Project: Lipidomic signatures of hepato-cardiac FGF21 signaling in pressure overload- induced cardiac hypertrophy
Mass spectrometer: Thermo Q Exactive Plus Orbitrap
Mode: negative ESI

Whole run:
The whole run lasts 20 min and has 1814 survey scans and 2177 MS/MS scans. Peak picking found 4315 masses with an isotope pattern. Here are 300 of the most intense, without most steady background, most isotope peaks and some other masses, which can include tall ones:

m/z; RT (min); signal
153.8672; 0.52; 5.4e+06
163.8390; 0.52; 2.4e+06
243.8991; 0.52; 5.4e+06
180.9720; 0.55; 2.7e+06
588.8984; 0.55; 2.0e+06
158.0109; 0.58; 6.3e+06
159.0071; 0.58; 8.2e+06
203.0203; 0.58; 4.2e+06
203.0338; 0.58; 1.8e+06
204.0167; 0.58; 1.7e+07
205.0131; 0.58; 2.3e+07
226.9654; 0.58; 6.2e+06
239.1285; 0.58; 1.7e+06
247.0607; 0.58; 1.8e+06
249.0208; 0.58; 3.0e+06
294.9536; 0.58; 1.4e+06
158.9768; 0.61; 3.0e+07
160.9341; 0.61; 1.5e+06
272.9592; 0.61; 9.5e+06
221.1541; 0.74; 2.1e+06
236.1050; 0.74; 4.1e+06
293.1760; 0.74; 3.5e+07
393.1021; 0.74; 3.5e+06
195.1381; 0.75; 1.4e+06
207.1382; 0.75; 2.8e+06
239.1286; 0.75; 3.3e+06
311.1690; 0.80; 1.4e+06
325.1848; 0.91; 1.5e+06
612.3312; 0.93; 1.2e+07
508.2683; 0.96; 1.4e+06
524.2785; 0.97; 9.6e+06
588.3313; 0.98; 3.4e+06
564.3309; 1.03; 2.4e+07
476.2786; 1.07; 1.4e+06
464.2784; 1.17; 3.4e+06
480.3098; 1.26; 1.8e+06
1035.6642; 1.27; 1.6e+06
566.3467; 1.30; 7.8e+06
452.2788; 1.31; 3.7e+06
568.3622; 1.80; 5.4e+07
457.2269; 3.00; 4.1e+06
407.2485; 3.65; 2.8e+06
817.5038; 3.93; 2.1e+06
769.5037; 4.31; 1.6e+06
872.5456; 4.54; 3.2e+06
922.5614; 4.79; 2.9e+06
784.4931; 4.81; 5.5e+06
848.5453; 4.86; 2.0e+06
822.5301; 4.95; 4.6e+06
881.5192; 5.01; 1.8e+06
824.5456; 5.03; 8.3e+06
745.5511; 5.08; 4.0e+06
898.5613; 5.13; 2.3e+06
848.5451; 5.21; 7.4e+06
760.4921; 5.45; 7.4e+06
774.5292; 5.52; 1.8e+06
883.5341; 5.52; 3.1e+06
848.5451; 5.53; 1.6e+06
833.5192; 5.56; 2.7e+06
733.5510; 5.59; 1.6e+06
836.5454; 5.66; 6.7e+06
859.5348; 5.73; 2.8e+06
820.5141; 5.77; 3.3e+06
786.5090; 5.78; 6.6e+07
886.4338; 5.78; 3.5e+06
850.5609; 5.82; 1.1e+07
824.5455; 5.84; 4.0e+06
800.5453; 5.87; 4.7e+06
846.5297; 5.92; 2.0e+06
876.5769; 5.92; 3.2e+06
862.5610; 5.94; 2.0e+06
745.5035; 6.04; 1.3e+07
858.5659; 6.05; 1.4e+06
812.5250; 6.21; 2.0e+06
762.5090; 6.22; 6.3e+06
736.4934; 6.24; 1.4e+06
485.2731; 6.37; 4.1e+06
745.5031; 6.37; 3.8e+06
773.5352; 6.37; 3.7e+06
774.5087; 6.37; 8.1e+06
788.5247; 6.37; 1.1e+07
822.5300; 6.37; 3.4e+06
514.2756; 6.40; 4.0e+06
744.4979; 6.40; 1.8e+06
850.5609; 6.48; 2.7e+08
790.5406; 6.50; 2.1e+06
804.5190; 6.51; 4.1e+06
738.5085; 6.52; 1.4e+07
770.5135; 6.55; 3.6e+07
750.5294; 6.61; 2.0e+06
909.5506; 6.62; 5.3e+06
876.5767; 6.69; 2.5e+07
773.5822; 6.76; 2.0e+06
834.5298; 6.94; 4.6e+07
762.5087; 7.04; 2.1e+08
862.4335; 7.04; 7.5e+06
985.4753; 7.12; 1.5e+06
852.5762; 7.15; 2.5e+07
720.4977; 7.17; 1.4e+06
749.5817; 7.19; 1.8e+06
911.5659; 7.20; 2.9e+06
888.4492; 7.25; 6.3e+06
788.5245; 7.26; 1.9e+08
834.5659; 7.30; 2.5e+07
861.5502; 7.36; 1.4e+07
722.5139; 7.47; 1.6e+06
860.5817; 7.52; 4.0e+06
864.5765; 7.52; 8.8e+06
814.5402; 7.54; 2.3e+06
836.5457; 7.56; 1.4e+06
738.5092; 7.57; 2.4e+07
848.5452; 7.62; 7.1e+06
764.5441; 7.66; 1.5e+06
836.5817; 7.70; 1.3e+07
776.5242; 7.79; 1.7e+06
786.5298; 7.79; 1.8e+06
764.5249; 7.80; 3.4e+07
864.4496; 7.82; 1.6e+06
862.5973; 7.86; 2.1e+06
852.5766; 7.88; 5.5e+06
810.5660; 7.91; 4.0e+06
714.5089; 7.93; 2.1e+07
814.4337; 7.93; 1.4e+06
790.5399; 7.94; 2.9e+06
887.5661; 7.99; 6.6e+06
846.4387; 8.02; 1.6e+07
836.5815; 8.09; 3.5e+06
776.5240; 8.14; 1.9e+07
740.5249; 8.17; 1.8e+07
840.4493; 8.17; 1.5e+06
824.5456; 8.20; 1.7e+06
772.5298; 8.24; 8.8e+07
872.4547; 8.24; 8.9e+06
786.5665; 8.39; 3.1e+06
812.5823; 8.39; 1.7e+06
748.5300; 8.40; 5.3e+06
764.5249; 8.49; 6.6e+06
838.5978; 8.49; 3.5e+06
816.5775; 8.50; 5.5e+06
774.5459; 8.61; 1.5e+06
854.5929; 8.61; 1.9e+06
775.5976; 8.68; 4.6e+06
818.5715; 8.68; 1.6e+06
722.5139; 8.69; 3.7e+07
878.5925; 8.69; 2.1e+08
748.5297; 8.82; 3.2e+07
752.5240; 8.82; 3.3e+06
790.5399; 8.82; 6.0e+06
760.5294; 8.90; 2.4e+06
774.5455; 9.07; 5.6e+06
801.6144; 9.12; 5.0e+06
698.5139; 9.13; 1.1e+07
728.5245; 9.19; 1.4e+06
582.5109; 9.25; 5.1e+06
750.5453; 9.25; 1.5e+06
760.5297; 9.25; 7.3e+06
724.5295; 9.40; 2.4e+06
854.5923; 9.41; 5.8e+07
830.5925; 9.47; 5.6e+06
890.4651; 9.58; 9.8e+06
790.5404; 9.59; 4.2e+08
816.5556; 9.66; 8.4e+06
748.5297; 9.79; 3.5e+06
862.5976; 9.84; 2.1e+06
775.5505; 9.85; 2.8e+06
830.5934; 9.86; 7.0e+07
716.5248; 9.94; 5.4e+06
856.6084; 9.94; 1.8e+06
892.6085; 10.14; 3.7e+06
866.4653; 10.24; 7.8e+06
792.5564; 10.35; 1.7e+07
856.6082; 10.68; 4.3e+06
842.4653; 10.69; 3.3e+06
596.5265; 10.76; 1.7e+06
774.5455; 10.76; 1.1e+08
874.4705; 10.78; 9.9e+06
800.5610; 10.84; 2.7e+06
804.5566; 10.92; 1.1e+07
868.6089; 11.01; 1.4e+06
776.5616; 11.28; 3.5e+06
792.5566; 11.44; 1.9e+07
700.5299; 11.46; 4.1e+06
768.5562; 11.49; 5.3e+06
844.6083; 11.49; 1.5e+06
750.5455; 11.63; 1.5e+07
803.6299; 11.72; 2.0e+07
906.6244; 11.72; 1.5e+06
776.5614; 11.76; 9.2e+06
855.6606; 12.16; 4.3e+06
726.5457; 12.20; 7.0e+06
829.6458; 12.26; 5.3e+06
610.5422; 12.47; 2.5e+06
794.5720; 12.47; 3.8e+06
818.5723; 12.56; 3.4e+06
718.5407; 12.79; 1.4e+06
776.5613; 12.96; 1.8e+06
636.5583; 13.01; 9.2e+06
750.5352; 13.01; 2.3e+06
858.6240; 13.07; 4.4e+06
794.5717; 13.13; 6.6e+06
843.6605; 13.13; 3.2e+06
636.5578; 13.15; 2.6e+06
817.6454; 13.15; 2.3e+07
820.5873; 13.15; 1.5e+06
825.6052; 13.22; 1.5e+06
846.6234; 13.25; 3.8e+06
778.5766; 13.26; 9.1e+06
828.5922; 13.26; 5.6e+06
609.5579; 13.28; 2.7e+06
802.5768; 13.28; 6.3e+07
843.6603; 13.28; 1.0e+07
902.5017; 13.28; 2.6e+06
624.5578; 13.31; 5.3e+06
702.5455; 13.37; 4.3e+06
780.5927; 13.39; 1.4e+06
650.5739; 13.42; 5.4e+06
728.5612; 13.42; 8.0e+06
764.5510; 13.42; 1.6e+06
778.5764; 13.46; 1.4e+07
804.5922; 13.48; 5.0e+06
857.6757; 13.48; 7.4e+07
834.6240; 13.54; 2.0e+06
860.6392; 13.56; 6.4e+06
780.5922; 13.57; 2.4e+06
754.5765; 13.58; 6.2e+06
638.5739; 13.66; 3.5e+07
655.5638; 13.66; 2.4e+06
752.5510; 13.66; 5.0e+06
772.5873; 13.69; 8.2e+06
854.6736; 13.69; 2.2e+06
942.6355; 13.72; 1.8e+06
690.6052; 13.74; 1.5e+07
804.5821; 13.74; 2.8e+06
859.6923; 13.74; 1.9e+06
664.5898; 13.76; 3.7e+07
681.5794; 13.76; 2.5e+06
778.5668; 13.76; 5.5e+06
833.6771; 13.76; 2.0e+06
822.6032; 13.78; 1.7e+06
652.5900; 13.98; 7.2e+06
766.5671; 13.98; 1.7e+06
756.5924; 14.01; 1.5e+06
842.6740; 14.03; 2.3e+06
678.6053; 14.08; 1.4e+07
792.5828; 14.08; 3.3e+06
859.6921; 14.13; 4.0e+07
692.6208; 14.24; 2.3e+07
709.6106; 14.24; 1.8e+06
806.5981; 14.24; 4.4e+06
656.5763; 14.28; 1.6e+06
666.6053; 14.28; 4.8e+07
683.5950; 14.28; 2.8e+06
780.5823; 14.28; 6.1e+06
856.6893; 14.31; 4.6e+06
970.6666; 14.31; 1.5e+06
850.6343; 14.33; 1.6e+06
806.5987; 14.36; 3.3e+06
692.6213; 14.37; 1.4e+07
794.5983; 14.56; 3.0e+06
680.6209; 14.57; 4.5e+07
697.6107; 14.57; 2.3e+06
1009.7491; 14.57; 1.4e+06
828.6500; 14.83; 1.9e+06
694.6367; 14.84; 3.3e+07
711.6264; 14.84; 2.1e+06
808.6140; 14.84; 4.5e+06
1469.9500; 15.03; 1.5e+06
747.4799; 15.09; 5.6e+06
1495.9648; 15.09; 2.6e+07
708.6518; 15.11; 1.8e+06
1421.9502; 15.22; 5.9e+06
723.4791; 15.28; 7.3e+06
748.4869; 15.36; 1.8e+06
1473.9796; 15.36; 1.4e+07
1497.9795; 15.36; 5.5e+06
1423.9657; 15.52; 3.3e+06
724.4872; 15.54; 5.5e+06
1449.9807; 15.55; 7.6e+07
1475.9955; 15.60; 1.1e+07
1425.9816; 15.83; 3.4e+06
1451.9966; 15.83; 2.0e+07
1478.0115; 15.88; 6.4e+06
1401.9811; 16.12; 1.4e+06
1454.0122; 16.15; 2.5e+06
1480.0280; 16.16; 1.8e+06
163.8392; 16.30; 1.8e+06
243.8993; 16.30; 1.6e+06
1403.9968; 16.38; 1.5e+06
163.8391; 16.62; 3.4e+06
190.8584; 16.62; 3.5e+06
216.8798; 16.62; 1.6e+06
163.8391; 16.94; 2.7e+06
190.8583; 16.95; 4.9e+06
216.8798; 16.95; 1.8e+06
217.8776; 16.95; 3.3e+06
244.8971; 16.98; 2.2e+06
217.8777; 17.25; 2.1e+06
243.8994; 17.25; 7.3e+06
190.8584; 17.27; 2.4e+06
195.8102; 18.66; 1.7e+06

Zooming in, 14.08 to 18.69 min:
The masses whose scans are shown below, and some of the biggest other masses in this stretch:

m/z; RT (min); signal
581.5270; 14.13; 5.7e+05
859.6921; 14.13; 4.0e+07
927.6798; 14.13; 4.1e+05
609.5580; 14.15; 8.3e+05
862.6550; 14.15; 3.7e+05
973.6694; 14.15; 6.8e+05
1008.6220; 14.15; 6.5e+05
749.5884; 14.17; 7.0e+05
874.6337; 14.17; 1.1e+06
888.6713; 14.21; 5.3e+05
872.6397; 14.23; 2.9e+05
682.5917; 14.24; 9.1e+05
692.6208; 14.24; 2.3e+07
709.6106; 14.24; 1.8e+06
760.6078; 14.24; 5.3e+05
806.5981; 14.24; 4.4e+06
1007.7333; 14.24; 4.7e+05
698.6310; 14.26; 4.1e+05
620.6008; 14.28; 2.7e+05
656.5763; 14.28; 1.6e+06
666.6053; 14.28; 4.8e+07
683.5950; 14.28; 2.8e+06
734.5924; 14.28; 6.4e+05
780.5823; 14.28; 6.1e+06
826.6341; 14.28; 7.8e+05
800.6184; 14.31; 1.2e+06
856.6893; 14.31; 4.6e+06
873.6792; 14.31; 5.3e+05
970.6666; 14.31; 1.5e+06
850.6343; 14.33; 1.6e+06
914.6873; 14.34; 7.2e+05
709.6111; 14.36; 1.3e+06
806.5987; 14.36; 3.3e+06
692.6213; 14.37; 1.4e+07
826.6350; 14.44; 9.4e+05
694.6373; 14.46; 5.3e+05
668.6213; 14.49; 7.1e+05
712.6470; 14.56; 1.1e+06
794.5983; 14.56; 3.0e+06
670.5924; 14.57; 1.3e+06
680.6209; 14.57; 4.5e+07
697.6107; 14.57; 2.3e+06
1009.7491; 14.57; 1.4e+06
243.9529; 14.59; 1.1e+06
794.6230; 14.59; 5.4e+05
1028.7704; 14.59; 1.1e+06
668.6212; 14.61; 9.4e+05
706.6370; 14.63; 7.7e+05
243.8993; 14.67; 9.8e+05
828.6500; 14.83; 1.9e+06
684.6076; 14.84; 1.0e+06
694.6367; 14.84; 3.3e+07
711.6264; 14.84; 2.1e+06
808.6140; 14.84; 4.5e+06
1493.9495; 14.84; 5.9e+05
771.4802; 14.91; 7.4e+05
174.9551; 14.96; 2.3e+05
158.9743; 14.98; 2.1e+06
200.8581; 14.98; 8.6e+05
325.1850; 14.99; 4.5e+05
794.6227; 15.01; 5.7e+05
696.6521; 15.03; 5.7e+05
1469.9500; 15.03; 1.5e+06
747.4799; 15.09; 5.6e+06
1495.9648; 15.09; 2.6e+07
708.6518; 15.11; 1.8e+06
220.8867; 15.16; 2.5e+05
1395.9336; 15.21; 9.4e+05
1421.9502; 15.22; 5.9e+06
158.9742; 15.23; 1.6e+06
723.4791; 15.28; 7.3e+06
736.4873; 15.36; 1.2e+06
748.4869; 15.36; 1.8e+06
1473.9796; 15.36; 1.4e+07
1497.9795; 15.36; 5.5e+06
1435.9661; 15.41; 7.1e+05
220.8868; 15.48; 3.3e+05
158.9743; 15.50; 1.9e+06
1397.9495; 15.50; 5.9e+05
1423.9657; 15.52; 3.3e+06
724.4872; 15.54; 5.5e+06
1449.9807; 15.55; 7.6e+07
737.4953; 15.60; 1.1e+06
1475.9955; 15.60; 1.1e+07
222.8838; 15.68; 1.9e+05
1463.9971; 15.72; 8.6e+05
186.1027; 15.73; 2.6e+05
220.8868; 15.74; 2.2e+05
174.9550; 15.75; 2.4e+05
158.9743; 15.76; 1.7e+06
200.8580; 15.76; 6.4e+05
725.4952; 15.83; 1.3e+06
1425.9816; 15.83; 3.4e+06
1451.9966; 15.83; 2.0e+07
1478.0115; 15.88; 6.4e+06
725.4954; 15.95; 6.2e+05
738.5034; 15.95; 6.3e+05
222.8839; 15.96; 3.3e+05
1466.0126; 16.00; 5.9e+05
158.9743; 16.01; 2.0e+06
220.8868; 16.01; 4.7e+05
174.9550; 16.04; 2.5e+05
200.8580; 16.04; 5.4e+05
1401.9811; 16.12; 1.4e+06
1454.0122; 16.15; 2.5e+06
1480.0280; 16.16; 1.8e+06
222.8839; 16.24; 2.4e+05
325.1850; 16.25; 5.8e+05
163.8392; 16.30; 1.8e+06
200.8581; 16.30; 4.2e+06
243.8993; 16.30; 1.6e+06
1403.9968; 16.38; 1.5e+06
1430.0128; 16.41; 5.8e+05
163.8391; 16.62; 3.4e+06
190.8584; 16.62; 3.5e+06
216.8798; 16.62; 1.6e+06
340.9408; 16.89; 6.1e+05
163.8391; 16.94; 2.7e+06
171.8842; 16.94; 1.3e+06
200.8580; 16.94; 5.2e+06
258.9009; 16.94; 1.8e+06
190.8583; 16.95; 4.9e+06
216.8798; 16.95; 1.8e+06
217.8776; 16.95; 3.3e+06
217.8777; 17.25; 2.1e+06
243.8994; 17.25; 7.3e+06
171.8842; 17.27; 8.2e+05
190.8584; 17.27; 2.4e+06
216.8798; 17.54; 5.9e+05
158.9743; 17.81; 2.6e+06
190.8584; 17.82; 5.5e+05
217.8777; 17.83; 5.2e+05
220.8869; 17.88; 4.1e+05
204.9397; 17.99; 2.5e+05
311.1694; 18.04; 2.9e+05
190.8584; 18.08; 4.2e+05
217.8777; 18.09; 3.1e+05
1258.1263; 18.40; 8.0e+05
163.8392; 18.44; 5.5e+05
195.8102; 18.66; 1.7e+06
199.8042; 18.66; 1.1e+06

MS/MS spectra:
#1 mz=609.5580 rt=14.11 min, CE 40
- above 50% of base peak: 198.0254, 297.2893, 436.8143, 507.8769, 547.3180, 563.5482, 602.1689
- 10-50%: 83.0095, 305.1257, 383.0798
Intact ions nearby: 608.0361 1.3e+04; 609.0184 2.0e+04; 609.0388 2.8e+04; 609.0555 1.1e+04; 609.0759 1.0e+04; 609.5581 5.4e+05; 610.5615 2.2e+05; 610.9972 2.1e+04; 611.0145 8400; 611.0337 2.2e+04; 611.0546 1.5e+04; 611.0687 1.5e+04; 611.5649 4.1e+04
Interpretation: Ion formula probably C37H73N2O4-. Some main peaks are unassigned, so the spectrum may be mixed.

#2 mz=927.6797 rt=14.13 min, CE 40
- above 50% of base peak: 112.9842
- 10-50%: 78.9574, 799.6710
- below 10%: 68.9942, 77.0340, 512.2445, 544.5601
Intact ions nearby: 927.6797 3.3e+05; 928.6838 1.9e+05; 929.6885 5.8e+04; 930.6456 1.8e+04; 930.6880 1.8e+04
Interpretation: The ion is C49H97N2NaO10P-. Another ion of the same compound would help confirm this.

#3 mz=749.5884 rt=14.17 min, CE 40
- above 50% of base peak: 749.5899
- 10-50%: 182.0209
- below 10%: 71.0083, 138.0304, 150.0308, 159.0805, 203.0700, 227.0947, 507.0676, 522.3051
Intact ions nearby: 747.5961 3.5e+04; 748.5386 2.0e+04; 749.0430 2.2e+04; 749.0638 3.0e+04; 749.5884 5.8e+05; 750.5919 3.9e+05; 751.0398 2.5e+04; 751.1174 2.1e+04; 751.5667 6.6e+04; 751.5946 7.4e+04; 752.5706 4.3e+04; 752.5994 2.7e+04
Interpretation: Ion formula probably C52H77O3-.

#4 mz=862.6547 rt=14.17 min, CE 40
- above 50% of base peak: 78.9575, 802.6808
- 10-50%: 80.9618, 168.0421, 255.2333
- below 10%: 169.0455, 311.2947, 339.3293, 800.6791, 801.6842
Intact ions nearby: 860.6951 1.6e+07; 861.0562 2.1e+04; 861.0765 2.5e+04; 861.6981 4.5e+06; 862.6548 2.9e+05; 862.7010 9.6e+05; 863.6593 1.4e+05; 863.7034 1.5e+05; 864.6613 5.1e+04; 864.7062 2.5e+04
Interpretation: Ion formula probably C48H93ClNO9-. Another ion of the same compound would help confirm this. The spectrum may be mixed.

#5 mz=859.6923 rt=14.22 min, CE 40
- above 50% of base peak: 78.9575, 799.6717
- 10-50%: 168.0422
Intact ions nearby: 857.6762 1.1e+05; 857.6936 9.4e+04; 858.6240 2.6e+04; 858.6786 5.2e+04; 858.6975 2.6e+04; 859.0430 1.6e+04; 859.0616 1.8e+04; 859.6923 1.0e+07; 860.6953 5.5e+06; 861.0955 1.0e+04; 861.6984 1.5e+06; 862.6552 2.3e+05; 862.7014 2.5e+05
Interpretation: sphingomyelin; SM 42:1;O2; C47H95N2O6P; [M+HCOO]-.
Peaks:
  168.0422: C4H11NO4P-

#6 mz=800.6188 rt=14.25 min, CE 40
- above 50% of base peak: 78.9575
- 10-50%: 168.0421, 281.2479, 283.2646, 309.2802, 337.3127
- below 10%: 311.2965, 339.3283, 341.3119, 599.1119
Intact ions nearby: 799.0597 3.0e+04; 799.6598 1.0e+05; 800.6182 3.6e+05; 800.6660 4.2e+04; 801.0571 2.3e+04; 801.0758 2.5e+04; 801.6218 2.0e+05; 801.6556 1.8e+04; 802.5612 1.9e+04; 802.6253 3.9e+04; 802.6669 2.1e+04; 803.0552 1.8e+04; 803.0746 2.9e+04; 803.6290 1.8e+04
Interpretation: The ion is C45H87NO8P-. A better scan would help confirm this.

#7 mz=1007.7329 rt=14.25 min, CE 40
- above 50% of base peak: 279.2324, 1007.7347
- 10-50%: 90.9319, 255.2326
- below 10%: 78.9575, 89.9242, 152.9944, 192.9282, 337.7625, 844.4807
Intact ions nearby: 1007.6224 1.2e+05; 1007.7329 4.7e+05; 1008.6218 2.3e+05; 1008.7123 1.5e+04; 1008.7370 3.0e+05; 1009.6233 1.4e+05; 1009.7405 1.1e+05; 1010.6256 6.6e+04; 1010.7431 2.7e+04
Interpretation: Ion C58H104O11P-, likely [M-H]- of C58H105O11P; structure open. Confidence 0.84.
Peaks:
  1007.7347: C58H104O11P- (precursor)
  279.2324: C18H31O2-
  255.2326: C16H31O2-
Ranked candidates for C58H105O11P [M-H]-:
  CCCCCC=CCC=CCCCCCCCC(=O)OC(CO)COP(=O)(O)OCC(COC(=O)CCCCCCCCCCCCCCC)OC(=O)CCCCCCCC=CCC=CCCCCC 0.21
  CCCCCC=CCC=CCCCCCCCC(=O)OCC(COP(=O)(O)OCC(CO)OC(=O)CCCCCCCCCCCCCCC)OC(=O)CCCCCCCC=CCC=CCCCCC 0.21
  CCCCCC=CCC=CCCCCCCCCCC(=O)OC(COC(=O)CCCCCCCCCCCCC)COP(=O)(O)OCC(CO)OC(=O)CCCCCCCC=CCC=CCCCCC 0.04
  CCCCCC=CCC=CCCCCCCCC(=O)OCC(COP(=O)(O)OCC(O)COC(=O)CCCCCCCCCCCCCCC)OC(=O)CCCCCCCC=CCC=CCCCCC (in silico) 0.03
  none of these 0.51

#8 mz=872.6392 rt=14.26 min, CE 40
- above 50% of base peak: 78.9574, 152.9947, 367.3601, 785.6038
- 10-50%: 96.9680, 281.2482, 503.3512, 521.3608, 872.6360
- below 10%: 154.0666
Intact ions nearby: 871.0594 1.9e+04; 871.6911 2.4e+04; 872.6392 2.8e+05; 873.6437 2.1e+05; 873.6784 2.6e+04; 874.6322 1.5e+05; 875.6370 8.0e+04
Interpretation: The ion is C48H91NO10P-. Confidence 0.99. Likely class: Glycerophospholipids.
Peaks:
  872.6360: C48H91NO10P- (precursor)
  785.6038: C45H86O8P- (loss of C3H5NO2)
  521.3608: C27H54O7P-
  503.3512: C27H52O6P-
  281.2482: C18H33O2-
  154.0666: C11H8N-
  152.9947: C3H6O5P-

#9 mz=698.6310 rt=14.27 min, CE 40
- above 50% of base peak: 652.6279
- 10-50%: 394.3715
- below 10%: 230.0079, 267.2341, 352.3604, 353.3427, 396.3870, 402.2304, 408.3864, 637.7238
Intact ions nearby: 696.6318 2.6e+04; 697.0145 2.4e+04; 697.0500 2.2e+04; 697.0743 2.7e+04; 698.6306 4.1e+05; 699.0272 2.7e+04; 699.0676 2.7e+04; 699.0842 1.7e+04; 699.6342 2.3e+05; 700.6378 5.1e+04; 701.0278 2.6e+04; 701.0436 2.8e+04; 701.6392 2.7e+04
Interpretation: Ion formula probably C42H84NO6-. Another ion of the same compound would help confirm this.

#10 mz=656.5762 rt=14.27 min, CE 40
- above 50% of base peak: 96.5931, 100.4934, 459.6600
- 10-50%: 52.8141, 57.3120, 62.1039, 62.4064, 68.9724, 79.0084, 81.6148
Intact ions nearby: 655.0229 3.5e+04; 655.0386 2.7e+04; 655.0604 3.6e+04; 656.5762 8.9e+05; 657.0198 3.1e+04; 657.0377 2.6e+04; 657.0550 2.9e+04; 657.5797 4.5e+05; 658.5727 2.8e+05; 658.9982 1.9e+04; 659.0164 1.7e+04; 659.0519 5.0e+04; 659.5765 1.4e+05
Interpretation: Ion formula probably C40H79ClNO3-. Another ion of the same compound would help confirm this. Some main peaks are unassigned, so the spectrum may be mixed.

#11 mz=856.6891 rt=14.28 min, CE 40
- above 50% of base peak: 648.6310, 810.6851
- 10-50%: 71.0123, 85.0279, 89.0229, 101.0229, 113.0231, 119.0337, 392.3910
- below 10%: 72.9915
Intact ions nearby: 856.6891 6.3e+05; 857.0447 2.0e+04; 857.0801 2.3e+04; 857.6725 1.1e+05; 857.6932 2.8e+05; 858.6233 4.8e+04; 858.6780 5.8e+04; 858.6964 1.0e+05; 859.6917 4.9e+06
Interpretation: The ion is C49H94NO10-.

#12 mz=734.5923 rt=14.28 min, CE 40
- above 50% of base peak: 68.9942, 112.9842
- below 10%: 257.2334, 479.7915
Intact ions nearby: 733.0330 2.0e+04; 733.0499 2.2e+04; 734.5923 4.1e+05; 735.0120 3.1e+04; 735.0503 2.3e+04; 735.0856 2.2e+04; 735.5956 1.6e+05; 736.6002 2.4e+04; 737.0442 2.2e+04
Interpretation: Appears at about the same time as scan 10, and together they fit one molecule, C40H79NO3, as [M+Cl]- there and [M+CF3COO]- here. Without that clue: The ion is C42H81NNaO7-. Another ion of the same compound would help confirm this. Some main peaks are unassigned, so the spectrum may be mixed.

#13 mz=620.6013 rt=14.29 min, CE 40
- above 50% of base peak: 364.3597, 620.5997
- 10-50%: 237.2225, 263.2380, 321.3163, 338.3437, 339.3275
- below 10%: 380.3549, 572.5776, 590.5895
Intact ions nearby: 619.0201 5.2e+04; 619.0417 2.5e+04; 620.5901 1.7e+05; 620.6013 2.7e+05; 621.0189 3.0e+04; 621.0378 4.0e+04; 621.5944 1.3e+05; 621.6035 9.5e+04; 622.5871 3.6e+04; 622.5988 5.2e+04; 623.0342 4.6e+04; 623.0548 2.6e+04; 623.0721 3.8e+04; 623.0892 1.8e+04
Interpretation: Appears at about the same time as scan 10, and together they fit one molecule, C40H79NO3, as [M+Cl]- there and [M-H]- here. Tentatively the lipid Cer 40:1;O2 (C40H79NO3, [M-H]-).

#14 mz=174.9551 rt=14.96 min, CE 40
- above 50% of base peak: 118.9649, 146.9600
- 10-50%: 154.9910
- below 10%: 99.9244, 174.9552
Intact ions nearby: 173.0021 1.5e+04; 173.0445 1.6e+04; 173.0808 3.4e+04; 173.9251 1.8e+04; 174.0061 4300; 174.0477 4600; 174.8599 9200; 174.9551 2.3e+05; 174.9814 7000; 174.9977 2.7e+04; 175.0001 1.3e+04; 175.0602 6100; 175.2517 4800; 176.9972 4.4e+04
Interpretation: Reads as calcium adduct ion (CaC3H3O6-). Confidence 0.89.

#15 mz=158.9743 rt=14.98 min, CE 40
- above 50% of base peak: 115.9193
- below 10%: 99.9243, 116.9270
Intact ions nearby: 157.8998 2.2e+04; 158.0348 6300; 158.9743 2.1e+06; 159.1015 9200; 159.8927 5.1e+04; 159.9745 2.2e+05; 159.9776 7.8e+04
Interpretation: Likely inorganic or metal-containing ion. Confidence 0.80.

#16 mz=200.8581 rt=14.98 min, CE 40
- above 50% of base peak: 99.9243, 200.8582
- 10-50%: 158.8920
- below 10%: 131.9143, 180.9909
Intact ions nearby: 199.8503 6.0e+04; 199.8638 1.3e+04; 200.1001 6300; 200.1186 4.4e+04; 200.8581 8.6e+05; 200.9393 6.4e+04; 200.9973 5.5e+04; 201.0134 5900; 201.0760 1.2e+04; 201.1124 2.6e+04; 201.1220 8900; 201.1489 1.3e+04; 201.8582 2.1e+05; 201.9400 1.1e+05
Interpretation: Likely inorganic or metal-containing ion. Confidence 0.80.

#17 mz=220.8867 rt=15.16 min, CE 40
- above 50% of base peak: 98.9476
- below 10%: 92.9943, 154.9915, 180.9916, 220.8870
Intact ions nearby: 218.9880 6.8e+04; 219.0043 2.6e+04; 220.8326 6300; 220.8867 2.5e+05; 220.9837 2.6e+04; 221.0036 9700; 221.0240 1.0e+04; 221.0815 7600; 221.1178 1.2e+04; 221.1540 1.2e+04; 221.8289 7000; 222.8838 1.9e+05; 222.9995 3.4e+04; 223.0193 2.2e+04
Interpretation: Likely inorganic or metal-containing ion. Confidence 0.80.

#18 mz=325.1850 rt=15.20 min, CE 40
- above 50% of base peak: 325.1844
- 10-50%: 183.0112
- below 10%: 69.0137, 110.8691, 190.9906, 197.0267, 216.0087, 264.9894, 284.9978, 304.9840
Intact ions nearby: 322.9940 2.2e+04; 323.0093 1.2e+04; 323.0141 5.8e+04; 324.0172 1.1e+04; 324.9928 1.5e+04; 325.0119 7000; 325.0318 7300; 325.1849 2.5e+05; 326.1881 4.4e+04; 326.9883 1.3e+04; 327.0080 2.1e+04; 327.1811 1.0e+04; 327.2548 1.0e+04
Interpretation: [M-H]- of C18H30O3S; a weak lead is Dodecylbenzenesulfonic acid, CCCCCCCCCCCCc1ccc(S(=O)(=O)O)cc1 or something close to it. Confidence 0.52. Likely class: Benzene and substituted derivatives. A better scan would help confirm this.
Peaks:
  325.1844: C18H29O3S- (precursor)
  197.0267: C9H9O3S- (loss of C9H20)
  183.0112: C8H7O3S- (loss of C10H22)

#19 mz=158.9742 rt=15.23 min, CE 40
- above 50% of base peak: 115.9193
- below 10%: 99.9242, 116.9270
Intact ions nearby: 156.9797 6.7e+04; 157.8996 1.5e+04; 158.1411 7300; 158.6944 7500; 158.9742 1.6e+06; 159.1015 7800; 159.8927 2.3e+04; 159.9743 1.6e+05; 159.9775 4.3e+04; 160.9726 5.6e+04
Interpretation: Likely inorganic or metal-containing ion. Confidence 0.80.

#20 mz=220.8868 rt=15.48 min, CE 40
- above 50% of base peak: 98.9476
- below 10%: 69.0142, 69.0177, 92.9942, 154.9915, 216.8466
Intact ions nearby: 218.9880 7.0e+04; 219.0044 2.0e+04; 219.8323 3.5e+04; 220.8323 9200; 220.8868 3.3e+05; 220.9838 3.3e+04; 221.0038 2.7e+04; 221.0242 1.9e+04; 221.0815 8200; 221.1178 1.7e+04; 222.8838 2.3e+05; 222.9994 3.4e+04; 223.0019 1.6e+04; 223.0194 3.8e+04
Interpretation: Likely inorganic or metal-containing ion. Confidence 0.80.

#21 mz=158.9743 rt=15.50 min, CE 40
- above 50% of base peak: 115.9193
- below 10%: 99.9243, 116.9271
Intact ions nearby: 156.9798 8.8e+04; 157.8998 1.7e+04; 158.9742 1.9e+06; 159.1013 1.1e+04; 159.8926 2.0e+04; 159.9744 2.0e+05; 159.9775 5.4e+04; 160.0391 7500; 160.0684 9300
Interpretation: Likely inorganic or metal-containing ion. Confidence 0.80.

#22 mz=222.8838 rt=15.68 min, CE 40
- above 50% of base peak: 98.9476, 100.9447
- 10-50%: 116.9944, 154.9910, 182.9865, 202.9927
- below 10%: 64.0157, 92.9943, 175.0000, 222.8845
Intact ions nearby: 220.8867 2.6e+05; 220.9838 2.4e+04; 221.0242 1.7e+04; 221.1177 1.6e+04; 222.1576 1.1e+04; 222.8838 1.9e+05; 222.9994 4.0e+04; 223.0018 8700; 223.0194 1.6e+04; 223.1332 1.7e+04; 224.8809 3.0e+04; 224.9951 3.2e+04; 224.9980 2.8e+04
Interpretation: Likely inorganic or metal-containing ion. Confidence 0.80.

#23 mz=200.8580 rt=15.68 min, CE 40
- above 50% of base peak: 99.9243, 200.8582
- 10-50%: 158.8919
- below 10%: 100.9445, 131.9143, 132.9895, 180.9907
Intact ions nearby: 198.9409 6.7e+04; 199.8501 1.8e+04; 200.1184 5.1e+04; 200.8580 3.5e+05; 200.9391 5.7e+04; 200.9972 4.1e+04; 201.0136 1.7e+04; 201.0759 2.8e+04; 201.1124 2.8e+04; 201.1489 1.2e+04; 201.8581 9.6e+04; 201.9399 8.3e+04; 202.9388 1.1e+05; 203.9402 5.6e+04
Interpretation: Likely inorganic or metal-containing ion. Confidence 0.80.

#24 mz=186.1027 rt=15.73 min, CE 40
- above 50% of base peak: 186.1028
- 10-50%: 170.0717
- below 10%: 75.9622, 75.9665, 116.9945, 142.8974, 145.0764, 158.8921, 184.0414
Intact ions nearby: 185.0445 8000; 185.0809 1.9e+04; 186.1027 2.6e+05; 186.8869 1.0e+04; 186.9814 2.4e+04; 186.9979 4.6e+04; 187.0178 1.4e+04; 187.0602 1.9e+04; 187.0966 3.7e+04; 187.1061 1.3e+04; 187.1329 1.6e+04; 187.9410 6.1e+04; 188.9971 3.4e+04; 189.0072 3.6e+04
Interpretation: Unknown.

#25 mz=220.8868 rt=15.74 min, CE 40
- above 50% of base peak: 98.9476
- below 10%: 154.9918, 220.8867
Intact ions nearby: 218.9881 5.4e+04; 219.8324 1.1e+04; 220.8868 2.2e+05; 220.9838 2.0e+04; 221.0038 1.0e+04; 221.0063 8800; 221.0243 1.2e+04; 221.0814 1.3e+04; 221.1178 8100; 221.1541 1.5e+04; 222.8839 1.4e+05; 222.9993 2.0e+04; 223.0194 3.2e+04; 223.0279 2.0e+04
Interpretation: Likely inorganic or metal-containing ion. Confidence 0.80.

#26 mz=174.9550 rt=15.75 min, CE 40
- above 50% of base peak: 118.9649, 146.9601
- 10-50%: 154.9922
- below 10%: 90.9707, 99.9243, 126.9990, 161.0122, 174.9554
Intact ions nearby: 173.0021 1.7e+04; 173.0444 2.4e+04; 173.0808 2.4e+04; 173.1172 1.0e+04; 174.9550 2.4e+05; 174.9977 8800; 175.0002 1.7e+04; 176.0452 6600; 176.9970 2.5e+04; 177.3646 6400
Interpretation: Reads as calcium adduct ion (CaC3H3O6-). Confidence 0.89.

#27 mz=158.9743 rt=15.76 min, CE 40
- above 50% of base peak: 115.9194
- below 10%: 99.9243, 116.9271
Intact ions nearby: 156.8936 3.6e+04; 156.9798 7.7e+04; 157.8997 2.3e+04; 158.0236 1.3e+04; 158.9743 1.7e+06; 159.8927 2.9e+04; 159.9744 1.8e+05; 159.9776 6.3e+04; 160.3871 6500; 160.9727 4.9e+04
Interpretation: Likely inorganic or metal-containing ion. Confidence 0.80.

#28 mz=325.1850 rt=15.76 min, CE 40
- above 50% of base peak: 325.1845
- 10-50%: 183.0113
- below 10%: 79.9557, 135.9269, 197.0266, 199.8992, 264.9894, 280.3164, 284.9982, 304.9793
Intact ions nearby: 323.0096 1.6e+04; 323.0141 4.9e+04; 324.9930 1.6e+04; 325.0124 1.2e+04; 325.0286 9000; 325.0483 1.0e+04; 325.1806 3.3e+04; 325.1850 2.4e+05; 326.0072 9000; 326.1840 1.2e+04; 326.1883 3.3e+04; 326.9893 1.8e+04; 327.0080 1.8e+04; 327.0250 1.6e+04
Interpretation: Ion C18H29O3S-, likely [M-H]- of C18H30O3S; structure open. A better scan would help confirm this. Confidence 0.93.
Peaks:
  325.1845: C18H29O3S- (precursor)
  197.0266: C9H9O3S- (loss of C9H20)
  183.0113: C8H7O3S- (loss of C10H22)
Ranked candidates for C18H30O3S [M-H]-:
  4-dodecan-3-ylbenzenesulfonic acid, CCCCCCCCCC(CC)c1ccc(S(=O)(=O)O)cc1 0.25
  4-dodecan-6-ylbenzenesulfonic acid, CCCCCCC(CCCCC)c1ccc(S(=O)(=O)O)cc1 0.06
  3-dodecan-3-ylbenzenesulfonic acid, CCCCCCCCCC(CC)c1cccc(S(=O)(=O)O)c1 0.05
  4-dodecan-2-ylbenzenesulfonic acid, CCCCCCCCCCC(C)c1ccc(S(=O)(=O)O)cc1 0.04
  none of these 0.60

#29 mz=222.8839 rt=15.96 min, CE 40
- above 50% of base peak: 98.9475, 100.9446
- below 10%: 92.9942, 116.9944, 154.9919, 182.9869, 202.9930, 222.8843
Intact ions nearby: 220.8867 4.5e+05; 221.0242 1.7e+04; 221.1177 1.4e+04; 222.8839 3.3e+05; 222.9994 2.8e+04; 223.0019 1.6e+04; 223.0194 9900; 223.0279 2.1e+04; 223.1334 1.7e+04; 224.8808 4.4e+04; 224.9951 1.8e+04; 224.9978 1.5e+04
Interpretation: Likely inorganic or metal-containing ion. Confidence 0.80.

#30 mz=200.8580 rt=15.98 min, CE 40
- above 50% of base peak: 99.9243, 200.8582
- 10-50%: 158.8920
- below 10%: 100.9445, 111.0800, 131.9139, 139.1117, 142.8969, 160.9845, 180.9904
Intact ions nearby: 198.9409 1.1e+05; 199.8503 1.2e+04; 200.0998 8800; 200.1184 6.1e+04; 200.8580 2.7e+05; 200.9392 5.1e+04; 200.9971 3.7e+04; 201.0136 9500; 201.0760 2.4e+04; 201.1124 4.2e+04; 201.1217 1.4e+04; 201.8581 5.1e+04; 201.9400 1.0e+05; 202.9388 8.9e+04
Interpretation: Likely inorganic or metal-containing ion. Confidence 0.80.

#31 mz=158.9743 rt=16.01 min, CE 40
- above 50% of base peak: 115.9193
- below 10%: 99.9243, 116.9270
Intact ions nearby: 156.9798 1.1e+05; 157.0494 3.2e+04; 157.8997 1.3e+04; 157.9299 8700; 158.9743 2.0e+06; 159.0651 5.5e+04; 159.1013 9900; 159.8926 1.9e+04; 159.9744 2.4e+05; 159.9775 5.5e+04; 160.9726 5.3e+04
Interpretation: Likely inorganic or metal-containing ion. Confidence 0.80.

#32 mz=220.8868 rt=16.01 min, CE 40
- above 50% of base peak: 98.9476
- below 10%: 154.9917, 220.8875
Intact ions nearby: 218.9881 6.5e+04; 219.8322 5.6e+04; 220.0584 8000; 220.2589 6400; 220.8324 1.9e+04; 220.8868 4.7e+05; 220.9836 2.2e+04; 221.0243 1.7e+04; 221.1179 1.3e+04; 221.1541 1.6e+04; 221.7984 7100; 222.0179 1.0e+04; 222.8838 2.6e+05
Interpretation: Likely inorganic or metal-containing ion. Confidence 0.80.

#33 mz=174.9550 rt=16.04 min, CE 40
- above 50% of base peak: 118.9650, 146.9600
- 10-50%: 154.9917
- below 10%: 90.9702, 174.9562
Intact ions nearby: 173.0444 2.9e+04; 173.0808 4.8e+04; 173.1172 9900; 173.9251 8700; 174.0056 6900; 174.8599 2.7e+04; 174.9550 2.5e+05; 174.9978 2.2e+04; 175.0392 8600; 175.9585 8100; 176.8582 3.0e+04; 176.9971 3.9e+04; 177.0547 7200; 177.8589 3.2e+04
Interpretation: Reads as calcium adduct ion (CaC3H3O6-). Confidence 0.89.

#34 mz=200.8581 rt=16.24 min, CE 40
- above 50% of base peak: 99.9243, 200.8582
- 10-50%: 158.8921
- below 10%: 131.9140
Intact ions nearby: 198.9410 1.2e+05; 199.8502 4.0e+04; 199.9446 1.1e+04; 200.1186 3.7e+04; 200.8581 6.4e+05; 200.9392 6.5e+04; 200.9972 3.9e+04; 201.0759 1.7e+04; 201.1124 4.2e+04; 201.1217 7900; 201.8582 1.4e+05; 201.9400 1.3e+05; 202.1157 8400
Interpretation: Likely inorganic or metal-containing ion. Confidence 0.80.

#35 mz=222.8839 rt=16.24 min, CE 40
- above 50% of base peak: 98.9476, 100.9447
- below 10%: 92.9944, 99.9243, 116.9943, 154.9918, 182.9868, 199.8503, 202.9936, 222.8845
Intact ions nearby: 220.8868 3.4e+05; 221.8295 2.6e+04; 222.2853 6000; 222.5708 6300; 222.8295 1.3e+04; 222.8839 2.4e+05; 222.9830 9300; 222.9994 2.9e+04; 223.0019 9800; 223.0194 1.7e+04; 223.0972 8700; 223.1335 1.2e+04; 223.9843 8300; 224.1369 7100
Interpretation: Likely inorganic or metal-containing ion. Confidence 0.80.

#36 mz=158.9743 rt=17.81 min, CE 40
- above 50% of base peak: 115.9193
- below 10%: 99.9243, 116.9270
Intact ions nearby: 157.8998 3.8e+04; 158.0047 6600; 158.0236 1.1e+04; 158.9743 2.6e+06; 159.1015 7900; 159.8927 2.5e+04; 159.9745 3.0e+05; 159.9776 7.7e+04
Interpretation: Likely inorganic or metal-containing ion. Confidence 0.80.

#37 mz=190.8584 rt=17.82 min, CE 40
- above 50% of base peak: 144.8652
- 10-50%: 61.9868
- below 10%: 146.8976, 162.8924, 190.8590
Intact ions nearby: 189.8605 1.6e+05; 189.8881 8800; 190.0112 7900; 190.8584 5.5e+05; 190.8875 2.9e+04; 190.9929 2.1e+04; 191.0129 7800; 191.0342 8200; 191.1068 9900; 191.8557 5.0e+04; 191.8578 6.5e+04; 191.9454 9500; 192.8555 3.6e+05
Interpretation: Likely inorganic or metal-containing ion. Confidence 0.80.

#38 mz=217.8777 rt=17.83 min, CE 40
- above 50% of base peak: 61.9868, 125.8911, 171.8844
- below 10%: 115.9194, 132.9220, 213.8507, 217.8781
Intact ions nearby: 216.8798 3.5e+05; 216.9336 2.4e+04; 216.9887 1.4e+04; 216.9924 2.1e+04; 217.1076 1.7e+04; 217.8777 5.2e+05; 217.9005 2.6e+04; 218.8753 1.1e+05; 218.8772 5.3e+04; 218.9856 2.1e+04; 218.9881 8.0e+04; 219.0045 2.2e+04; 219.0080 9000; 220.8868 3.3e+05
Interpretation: Likely inorganic or metal-containing ion. Confidence 0.80.

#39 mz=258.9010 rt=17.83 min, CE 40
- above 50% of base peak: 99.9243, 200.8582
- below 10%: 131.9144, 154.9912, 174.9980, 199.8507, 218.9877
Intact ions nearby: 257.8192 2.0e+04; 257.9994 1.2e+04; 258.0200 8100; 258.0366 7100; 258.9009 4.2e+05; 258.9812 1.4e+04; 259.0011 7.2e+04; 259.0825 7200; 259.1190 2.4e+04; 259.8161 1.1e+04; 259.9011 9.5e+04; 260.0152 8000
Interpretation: Likely inorganic or metal-containing ion. Confidence 0.80.

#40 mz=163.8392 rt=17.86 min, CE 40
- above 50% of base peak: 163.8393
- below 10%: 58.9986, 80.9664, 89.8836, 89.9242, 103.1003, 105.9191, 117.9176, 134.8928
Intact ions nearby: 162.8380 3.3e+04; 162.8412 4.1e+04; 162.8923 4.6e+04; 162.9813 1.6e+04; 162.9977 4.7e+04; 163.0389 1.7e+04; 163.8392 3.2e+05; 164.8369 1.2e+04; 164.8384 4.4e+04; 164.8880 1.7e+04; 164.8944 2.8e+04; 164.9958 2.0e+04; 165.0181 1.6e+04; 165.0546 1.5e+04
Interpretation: Likely inorganic or metal-containing ion. Confidence 0.80.

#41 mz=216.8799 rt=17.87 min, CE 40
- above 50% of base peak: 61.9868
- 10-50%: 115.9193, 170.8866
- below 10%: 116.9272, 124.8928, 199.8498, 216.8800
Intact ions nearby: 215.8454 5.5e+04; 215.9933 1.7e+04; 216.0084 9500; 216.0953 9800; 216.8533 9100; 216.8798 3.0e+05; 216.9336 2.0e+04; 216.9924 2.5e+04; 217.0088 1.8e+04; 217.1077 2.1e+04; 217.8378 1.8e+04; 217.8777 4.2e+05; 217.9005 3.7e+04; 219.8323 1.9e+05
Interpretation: Likely inorganic or metal-containing ion. Confidence 0.80.

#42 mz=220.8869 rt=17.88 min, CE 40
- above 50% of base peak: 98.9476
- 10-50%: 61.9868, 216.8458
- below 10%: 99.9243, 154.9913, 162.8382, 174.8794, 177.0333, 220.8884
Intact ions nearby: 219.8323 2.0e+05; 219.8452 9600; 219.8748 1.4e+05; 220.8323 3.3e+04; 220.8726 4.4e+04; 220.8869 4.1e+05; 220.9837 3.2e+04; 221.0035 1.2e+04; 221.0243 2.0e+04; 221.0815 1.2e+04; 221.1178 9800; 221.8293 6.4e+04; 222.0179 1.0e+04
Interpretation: Likely inorganic or metal-containing ion. Confidence 0.80.

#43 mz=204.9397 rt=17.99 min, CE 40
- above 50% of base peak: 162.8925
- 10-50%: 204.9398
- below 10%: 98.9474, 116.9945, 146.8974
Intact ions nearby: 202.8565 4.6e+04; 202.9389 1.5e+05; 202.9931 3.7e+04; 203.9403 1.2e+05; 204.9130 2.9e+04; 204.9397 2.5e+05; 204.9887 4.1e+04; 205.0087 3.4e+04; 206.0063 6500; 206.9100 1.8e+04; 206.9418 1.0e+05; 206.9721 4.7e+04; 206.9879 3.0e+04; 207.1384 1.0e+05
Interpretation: Likely inorganic or metal-containing ion. Confidence 0.80.

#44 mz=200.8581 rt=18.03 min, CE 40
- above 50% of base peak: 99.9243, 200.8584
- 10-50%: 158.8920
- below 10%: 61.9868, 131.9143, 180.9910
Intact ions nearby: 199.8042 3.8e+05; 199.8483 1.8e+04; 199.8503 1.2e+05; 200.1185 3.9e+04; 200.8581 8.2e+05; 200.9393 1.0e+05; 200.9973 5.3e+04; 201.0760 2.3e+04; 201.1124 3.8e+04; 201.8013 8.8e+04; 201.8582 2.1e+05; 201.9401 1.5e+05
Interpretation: Likely inorganic or metal-containing ion. Confidence 0.80.

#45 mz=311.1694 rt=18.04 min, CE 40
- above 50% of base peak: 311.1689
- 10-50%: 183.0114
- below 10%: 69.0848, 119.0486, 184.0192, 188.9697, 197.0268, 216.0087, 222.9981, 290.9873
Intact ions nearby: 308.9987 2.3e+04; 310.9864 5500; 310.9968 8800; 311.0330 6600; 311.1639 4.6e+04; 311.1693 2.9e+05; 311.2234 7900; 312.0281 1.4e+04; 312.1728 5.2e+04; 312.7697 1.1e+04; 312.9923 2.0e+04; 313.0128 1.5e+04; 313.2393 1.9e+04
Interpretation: Ion formula probably C17H27O3S-. This spectrum alone may not be enough to confirm it. Confidence 0.65.
Peaks:
  311.1689: C17H27O3S- (precursor)
  197.0268: C9H9O3S- (loss of C8H18)
  183.0114: C8H7O3S- (loss of C9H20)
Ranked candidates for C17H28O3S [M-H]-:
  4-undecan-3-ylbenzenesulfonic acid, CCCCCCCCC(CC)c1ccc(S(=O)(=O)O)cc1 0.07
  4-undecan-6-ylbenzenesulfonic acid, CCCCCC(CCCCC)c1ccc(S(=O)(=O)O)cc1 0.06
  C11-LAS, CCCCCCC(CCCC)c1ccc(S(=O)(=O)O)cc1 0.04
  4-undecan-2-ylbenzenesulfonic acid, CCCCCCCCCC(C)c1ccc(S(=O)(=O)O)cc1 0.04
  none of these 0.79

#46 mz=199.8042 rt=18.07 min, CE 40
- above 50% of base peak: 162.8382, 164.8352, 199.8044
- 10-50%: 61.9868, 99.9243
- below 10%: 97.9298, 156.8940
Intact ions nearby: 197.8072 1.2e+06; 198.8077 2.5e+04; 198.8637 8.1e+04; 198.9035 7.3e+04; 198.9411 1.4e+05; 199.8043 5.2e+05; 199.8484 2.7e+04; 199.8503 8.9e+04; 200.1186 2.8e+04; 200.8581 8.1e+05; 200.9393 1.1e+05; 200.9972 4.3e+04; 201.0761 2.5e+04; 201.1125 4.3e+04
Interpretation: Likely inorganic or metal-containing ion. A better scan would help confirm this. Confidence 0.78.

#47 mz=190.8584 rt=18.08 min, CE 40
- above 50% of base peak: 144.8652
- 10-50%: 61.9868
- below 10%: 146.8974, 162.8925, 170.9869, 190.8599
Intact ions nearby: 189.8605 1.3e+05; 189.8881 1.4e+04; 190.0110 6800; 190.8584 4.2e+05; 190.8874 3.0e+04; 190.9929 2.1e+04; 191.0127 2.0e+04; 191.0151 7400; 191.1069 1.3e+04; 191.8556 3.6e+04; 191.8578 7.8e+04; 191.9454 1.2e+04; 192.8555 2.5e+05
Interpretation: Likely inorganic or metal-containing ion. Confidence 0.80.

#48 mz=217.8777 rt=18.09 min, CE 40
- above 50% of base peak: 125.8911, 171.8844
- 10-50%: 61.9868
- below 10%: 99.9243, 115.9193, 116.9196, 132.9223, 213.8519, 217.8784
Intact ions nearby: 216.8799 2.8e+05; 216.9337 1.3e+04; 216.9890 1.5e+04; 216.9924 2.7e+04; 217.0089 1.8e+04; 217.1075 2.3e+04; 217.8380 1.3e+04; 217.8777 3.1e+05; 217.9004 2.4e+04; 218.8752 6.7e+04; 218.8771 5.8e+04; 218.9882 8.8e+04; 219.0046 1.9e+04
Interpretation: Likely inorganic or metal-containing ion. Confidence 0.80.

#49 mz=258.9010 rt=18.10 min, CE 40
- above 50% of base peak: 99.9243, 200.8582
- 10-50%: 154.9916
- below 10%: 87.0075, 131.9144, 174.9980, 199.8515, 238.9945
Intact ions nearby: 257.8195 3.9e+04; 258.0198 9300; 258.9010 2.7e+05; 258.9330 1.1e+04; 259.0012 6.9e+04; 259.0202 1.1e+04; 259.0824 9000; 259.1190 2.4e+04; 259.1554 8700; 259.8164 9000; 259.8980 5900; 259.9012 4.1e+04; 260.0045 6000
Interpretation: Likely inorganic or metal-containing ion. Confidence 0.80.

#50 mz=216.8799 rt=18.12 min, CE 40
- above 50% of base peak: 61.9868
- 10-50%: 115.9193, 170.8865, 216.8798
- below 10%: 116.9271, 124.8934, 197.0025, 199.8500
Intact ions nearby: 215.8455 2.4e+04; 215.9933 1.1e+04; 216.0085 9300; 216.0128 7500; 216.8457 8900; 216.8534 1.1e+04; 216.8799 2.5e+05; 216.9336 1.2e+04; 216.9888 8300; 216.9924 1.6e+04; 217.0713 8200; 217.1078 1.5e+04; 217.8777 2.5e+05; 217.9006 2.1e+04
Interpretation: Likely inorganic or metal-containing ion. Confidence 0.80.

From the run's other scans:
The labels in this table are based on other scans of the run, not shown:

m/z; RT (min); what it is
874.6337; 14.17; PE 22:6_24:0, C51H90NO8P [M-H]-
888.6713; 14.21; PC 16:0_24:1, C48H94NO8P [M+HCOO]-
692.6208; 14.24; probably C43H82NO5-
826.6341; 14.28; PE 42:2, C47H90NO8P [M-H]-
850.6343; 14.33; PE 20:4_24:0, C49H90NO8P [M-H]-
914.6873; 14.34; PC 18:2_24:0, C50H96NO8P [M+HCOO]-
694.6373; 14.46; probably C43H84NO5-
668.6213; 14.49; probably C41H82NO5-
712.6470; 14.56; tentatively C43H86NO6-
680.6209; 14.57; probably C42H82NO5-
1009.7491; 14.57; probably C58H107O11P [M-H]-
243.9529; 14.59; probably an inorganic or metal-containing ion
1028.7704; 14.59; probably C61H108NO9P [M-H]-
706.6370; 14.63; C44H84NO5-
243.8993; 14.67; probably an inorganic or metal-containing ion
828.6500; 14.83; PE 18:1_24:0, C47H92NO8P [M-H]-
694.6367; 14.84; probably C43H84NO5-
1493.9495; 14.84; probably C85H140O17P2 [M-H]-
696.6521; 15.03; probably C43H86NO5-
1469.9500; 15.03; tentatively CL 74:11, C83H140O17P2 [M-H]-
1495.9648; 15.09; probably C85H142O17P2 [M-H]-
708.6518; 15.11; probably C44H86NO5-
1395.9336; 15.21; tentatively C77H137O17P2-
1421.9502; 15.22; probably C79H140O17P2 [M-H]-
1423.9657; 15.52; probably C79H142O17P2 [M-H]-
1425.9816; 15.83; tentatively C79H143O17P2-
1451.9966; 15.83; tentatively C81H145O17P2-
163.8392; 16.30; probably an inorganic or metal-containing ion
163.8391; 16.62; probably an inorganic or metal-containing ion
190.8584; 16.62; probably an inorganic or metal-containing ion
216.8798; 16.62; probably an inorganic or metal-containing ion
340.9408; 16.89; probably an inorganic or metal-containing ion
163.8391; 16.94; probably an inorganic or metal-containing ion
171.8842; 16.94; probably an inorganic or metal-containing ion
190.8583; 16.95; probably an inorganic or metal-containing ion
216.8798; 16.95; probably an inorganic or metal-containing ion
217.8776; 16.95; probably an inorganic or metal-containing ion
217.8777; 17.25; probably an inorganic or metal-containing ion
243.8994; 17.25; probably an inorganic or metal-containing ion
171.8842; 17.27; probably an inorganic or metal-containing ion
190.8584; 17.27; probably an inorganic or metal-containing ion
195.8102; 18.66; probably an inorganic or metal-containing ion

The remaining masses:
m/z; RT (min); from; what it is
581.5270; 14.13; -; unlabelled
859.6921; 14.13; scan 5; SM 42:1;O2, C47H95N2O6P [M+HCOO]-
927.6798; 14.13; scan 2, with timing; probably [M+HCOO+HCOONa]- of the molecule that gives 859.6921 (SM 42:1;O2)
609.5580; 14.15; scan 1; tentatively C37H73N2O4- (the spectrum may be mixed)
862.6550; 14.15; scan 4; tentatively C48H93ClNO9- (the spectrum may be mixed)
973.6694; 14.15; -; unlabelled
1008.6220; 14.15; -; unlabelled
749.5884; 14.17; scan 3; tentatively C52H77O3-
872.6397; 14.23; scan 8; C48H91NO10P-
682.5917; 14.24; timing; probably [M+Cl]- of the molecule that gives 692.6208 (C42H81NO3)
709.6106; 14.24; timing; probably [M+NO3]- of the molecule that gives 692.6208 (C42H81NO3)
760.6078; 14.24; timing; probably [M+HCOO+HCOONa]- of the molecule that gives 692.6208 (C42H81NO3)
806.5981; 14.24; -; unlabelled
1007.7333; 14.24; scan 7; probably C58H105O11P [M-H]-
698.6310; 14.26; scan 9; tentatively C42H84NO6-
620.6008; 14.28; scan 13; tentatively Cer 40:1;O2, C40H79NO3 [M-H]-
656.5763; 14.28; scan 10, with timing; probably [M+Cl]- of the molecule that gives 620.6008 (tentatively Cer 40:1;O2)
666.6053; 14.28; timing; probably [M+HCOO]- of the molecule that gives 620.6008 (tentatively Cer 40:1;O2)
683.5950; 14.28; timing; probably [M+NO3]- of the molecule that gives 620.6008 (tentatively Cer 40:1;O2)
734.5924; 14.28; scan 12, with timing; probably C42H81NNaO7- (the spectrum may be mixed), though it may just be [M+CF3COO]- of the molecule that gives 620.6008 (tentatively Cer 40:1;O2)
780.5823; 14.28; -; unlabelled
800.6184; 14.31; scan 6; probably C45H87NO8P-
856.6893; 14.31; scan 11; probably C49H94NO10-
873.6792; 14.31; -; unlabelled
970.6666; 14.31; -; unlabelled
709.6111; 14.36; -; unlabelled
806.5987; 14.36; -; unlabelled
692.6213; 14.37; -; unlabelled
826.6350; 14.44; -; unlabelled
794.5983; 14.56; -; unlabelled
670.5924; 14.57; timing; probably [M+Cl]- of the molecule that gives 680.6209 (C41H81NO3)
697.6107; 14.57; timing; probably [M+NO3]- of the molecule that gives 680.6209 (C41H81NO3)
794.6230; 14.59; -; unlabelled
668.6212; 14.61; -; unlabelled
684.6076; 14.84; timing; probably [M+Cl]- of the molecule that gives 694.6367 (C42H83NO3)
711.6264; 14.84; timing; probably [M+NO3]- of the molecule that gives 694.6367 (C42H83NO3)
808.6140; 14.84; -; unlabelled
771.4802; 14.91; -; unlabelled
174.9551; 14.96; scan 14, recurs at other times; probably a calcium adduct ion (perhaps background, or a peak's tail)
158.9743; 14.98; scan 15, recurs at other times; probably an inorganic or metal-containing ion (perhaps background, or a peak's tail)
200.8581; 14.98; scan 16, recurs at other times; probably an inorganic or metal-containing ion (perhaps background, or a peak's tail)
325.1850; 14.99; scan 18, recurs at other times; tentatively Dodecylbenzenesulfonic acid or an isomer, C18H30O3S [M-H]-, usually a lab contaminant (perhaps background, or a peak's tail)
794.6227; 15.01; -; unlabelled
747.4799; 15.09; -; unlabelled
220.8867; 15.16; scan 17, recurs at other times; probably an inorganic or metal-containing ion (perhaps background, or a peak's tail)
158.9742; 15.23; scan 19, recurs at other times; probably an inorganic or metal-containing ion (perhaps background, or a peak's tail)
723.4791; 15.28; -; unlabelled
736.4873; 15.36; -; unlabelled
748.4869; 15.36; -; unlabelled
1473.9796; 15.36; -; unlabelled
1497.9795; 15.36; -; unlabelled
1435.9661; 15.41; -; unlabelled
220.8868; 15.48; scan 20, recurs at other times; probably an inorganic or metal-containing ion (perhaps background, or a peak's tail)
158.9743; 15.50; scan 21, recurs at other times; probably an inorganic or metal-containing ion (perhaps background, or a peak's tail)
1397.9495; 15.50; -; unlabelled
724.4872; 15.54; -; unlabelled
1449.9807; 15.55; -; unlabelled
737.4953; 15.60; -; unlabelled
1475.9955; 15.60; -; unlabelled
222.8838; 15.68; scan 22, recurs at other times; probably an inorganic or metal-containing ion (perhaps background, or a peak's tail)
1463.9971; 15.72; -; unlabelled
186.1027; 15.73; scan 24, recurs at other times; unlabelled (perhaps background, or a peak's tail)
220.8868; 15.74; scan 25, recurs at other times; probably an inorganic or metal-containing ion (perhaps background, or a peak's tail)
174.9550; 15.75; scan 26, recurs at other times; probably a calcium adduct ion (perhaps background, or a peak's tail)
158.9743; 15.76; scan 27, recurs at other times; probably an inorganic or metal-containing ion (perhaps background, or a peak's tail)
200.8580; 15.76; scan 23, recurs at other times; probably an inorganic or metal-containing ion (perhaps background, or a peak's tail)
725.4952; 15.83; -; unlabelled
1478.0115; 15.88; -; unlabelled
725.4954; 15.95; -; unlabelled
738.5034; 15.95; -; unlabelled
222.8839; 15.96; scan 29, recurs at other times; probably an inorganic or metal-containing ion (perhaps background, or a peak's tail)
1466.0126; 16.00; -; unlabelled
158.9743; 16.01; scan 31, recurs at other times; probably an inorganic or metal-containing ion (perhaps background, or a peak's tail)
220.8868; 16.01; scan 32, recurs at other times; probably an inorganic or metal-containing ion (perhaps background, or a peak's tail)
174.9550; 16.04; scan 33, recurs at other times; probably a calcium adduct ion (perhaps background, or a peak's tail)
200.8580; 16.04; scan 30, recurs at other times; probably an inorganic or metal-containing ion (perhaps background, or a peak's tail)
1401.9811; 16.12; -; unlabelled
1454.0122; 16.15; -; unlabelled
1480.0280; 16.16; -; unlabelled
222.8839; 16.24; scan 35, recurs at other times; probably an inorganic or metal-containing ion (perhaps background, or a peak's tail)
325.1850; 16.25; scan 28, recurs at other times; probably C18H30O3S [M-H]- (perhaps background, or a peak's tail)
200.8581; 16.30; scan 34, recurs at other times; probably an inorganic or metal-containing ion (perhaps background, or a peak's tail)
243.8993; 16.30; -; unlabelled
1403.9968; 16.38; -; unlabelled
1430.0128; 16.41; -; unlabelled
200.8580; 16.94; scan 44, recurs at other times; probably an inorganic or metal-containing ion (perhaps background, or a peak's tail)
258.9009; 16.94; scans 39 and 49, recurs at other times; probably an inorganic or metal-containing ion (perhaps background, or a peak's tail)
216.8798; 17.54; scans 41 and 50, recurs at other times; probably an inorganic or metal-containing ion (perhaps background, or a peak's tail)
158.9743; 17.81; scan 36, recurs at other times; probably an inorganic or metal-containing ion (perhaps background, or a peak's tail)
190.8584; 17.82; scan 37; probably an inorganic or metal-containing ion
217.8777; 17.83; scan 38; probably an inorganic or metal-containing ion
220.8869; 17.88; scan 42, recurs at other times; probably an inorganic or metal-containing ion (perhaps background, or a peak's tail)
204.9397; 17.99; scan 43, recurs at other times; probably an inorganic or metal-containing ion (perhaps background, or a peak's tail)
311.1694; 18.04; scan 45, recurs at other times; tentatively C17H27O3S- (perhaps background, or a peak's tail)
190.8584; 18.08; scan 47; probably an inorganic or metal-containing ion
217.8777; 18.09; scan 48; probably an inorganic or metal-containing ion
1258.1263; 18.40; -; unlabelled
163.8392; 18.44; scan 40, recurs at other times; probably an inorganic or metal-containing ion (perhaps background, or a peak's tail)
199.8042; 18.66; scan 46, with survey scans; probably an isotope peak of 197.8072

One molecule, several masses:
- At 14.13 min, 2 masses probably come from one molecule, SM 42:1;O2 (C47H95N2O6P): 859.6921 [M+HCOO]- and 927.6798 [M+HCOO+HCOONa]-.
- At 14.24 min, 4 masses probably come from one molecule, C42H81NO3: 692.6208 [M+HCOO]-, 682.5917 [M+Cl]-, 709.6106 [M+NO3]- and 760.6078 [M+HCOO+HCOONa]-.
- At 14.28 min, 4 masses probably come from one molecule, tentatively Cer 40:1;O2 (C40H79NO3): 620.6008 [M-H]-, 666.6053 [M+HCOO]-, 656.5763 [M+Cl]- and 683.5950 [M+NO3]-.
- At 14.57 min, 3 masses probably come from one molecule, C41H81NO3: 680.6209 [M+HCOO]-, 670.5924 [M+Cl]- and 697.6107 [M+NO3]-.
- At 14.84 min, 3 masses probably come from one molecule, C42H83NO3: 694.6367 [M+HCOO]-, 684.6076 [M+Cl]- and 711.6264 [M+NO3]-.